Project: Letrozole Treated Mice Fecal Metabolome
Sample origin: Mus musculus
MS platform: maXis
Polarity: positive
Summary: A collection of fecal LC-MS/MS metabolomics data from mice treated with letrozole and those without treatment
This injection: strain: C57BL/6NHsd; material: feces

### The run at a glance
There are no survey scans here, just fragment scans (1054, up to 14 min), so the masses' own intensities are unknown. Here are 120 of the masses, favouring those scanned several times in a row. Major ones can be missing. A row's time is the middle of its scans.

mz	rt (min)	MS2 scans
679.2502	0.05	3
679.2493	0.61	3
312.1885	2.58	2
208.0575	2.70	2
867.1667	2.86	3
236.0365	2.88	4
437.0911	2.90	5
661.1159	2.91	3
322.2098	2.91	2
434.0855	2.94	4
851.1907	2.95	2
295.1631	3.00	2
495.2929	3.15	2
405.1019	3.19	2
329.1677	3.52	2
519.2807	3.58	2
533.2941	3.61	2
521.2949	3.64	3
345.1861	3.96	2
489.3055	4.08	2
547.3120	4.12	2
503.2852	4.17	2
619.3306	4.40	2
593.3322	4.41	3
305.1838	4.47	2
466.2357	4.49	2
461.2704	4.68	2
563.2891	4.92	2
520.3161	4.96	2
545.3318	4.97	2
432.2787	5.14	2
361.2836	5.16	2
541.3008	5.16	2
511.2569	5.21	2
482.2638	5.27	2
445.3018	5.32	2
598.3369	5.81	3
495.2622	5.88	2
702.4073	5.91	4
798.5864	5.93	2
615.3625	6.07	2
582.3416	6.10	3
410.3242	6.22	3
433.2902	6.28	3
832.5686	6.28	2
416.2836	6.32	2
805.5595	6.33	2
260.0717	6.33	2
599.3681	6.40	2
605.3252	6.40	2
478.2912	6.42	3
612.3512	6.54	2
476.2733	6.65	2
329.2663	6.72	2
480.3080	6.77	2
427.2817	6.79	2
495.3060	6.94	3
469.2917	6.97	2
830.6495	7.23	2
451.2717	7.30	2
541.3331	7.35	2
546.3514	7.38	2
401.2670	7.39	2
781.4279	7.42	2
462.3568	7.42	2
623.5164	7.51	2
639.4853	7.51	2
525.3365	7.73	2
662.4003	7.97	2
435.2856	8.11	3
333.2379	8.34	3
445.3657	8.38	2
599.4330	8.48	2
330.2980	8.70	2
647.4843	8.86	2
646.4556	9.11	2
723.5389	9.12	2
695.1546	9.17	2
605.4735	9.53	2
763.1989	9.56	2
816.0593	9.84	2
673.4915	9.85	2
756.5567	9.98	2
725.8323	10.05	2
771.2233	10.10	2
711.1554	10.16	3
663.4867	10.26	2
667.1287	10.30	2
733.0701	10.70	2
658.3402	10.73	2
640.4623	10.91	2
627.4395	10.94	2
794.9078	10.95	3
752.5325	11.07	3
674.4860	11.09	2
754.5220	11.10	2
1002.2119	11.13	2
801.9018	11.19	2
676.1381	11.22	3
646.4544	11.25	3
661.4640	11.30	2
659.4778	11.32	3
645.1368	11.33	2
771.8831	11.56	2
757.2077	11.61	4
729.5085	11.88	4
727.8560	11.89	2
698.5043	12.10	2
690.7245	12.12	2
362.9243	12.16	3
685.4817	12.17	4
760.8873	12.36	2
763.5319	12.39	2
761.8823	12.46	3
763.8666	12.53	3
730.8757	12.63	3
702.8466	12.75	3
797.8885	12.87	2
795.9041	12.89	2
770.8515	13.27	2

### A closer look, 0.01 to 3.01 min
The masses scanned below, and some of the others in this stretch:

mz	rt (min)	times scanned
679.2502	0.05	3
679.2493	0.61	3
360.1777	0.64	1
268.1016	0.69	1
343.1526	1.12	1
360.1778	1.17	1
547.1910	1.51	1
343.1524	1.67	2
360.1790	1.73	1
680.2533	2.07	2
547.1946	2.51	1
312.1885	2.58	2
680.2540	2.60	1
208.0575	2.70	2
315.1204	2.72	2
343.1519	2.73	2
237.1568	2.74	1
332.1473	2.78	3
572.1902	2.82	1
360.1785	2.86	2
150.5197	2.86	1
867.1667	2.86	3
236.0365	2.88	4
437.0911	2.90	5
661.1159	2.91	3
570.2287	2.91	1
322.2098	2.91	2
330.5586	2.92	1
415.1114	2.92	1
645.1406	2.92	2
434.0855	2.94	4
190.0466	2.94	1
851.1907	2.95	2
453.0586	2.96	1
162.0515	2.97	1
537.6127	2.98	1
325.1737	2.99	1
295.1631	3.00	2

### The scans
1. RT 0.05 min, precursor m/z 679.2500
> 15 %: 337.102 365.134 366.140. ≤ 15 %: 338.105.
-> Formula candidates: C40H39O10+, score 0.16.

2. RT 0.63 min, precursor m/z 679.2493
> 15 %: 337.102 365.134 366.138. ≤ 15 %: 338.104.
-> Formula candidates: C38H40NaO10+, score 0.22; C40H39O10+, score 0.08.

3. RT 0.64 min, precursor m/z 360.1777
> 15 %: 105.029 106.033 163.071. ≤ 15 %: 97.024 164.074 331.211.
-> Best ion formula, uncertain: C20H26NO5+. A better scan would help confirm this. Much of the strong signal is not assigned to this ion.

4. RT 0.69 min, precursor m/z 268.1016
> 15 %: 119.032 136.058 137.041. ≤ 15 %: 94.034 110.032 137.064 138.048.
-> [M+H]+ of C10H13N5O4, probably Adenosine, Nc1ncnc2c1ncn2C1OC(CO)C(O)C1O.
Structure candidates for C10H13N5O4 [M+H]+, most likely first: Adenosine, Nc1ncnc2c1ncn2C1OC(CO)C(O)C1O: 0.81 | other: 0.19
Annotated peaks: 119.032: C4H7O4+

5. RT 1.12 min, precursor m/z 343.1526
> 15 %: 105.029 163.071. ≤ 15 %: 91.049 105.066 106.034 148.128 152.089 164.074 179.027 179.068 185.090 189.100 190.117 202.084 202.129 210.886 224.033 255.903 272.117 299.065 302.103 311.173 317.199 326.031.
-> Composition C20H23O5+; not identified further. Much of the strong signal is not assigned to this ion.

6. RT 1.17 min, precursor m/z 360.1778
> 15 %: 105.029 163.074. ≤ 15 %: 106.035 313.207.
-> Best ion formula, uncertain: C20H26NO5+. A better scan would help confirm this. Much of the strong signal is not assigned to this ion.

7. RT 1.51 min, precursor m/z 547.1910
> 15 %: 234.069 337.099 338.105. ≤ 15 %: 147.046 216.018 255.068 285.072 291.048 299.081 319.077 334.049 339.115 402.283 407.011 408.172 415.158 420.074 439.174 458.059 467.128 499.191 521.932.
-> Formula candidates: C26H31N2O11+, score 0.08.

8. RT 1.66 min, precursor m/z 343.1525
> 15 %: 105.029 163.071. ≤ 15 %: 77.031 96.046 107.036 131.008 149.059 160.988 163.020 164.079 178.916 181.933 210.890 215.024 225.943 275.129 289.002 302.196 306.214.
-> Best ion formula, uncertain: C20H23O5+. Much of the strong signal is not assigned to this ion.

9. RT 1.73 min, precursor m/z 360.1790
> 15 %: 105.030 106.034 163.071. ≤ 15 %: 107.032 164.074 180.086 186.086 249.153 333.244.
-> Best ion formula, uncertain: C20H26NO5+. A better scan would help confirm this. Much of the strong signal is not assigned to this ion.

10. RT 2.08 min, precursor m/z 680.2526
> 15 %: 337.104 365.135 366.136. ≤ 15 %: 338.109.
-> Formula candidates: C32H42NO15+, score 0.29.

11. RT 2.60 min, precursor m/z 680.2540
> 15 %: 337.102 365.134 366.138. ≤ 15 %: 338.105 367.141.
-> Formula candidates: C32H42NO15+, score 0.34.

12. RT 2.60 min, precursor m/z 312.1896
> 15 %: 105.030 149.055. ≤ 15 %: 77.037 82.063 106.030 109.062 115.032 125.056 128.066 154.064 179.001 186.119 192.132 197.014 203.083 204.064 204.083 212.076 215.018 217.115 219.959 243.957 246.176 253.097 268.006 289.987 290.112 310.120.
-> [M+H]+ of C15H25N3O4; a weak lead is Val-pro-pro, CC(C)C(N)C(=O)N1CCCC1C(=O)N1CCCC1C(=O)O or something close to it. This spectrum alone may not be enough to confirm it.
Structure candidates for C15H25N3O4 [M+H]+, most likely first: Val-pro-pro, CC(C)C(N)C(=O)N1CCCC1C(=O)N1CCCC1C(=O)O: 0.43 | other: 0.57
Annotated peaks: 77.037: C6H5+ | 105.030: C5H3N3+• | 149.055: C4H9N2O4+ | 154.064: C11H8N+ | 192.132: C7H18N3O3+ | 217.115: C9H17N2O4+ (C6H9N lost)

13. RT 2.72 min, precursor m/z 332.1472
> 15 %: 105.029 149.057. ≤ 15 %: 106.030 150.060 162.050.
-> Best ion formula, uncertain: C18H22NO5+. This ion alone may not settle the call.
Annotated peaks: 149.057: C9H9O2+

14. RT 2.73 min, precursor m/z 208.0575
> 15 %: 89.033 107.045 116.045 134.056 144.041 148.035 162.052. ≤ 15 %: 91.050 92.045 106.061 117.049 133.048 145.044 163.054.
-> Formula candidates: C8H11NNaO4+, score 0.11. Neutral losses: CH2O2 to 162.052, C2H4O2 to 148.035, CH2O2 + H2O to 144.041, C2H2O3 to 134.056.

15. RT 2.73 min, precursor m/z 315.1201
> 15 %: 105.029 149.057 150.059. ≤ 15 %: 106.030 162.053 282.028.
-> Composition C18H19O5+; not identified further. Much of the strong signal is not assigned to this ion.

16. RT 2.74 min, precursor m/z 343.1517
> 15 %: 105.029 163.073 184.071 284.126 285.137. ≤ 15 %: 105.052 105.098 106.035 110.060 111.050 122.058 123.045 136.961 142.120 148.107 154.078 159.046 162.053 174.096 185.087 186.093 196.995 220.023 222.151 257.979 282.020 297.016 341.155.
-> Composition C20H23O5+; not identified further. A better scan would help confirm this. Much of the strong signal is not assigned to this ion.

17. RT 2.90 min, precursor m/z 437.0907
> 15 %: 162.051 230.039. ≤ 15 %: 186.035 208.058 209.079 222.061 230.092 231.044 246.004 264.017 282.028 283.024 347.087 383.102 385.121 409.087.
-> Best ion formula, uncertain: C20H18N2NaO8+.
Annotated peaks: 162.051: C7H9NNaO2+ | 186.035: C5H9NNaO5+ | 208.058: C10H10NO4+ | 209.079: C11H13O4+ | 230.039: C10H9NNaO4+ | 230.092: C15H13NNa+ | 347.087: C19H16NaO5+ (CH2N2O3 lost)

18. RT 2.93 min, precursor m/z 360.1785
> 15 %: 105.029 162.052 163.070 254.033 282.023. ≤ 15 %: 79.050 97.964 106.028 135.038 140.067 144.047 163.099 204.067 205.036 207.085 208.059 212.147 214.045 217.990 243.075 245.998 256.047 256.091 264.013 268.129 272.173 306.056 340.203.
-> Best ion formula, uncertain: C20H26NO5+. Much of the strong signal is not assigned to this ion.

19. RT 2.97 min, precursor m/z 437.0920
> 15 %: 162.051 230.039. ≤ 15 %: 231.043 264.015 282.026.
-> Best ion formula, uncertain: C20H18N2NaO8+.
Annotated peaks: 162.051: C7H9NNaO2+ | 230.039: C10H9NNaO4+

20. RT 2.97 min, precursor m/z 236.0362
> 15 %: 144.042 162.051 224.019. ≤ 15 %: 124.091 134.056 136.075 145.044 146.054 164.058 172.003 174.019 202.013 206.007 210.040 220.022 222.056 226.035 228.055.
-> Best ion formula, uncertain: C11H10NO3S+. A better scan would help confirm this. Much of the strong signal is not assigned to this ion.

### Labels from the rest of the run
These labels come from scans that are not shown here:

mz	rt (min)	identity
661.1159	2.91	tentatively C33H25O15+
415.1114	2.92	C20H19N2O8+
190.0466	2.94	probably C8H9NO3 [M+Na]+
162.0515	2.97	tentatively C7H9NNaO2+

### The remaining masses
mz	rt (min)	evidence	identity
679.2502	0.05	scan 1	unknown
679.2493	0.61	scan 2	unknown
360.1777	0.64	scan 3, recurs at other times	tentatively C20H26NO5+ (the spectrum may be mixed) (perhaps background, or a peak's tail)
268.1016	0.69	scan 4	likely Adenosine, C10H13N5O4 [M+H]+
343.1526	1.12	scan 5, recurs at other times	probably C20H23O5+ (the spectrum may be mixed) (perhaps background, or a peak's tail)
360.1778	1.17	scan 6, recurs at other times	tentatively C20H26NO5+ (the spectrum may be mixed) (perhaps background, or a peak's tail)
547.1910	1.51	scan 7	unknown
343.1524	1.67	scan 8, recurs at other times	tentatively C20H23O5+ (the spectrum may be mixed) (perhaps background, or a peak's tail)
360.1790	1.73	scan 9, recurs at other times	tentatively C20H26NO5+ (the spectrum may be mixed) (perhaps background, or a peak's tail)
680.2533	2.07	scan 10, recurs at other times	unknown (perhaps background, or a peak's tail)
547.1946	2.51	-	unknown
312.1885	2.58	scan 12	tentatively Val-pro-pro or an isomer, C15H25N3O4 [M+H]+
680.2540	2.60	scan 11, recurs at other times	unknown (perhaps background, or a peak's tail)
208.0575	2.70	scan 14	unknown
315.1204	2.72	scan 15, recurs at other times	probably C18H19O5+ (the spectrum may be mixed) (perhaps background, or a peak's tail)
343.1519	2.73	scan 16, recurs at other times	probably C20H23O5+ (the spectrum may be mixed) (perhaps background, or a peak's tail)
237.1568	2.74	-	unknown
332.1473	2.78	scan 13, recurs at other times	tentatively C18H22NO5+ (perhaps background, or a peak's tail)
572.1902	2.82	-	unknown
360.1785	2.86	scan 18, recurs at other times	tentatively C20H26NO5+ (the spectrum may be mixed) (perhaps background, or a peak's tail)
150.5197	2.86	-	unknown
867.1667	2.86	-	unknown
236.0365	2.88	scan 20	tentatively C11H10NO3S+ (the spectrum may be mixed)
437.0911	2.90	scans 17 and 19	tentatively C20H18N2NaO8+
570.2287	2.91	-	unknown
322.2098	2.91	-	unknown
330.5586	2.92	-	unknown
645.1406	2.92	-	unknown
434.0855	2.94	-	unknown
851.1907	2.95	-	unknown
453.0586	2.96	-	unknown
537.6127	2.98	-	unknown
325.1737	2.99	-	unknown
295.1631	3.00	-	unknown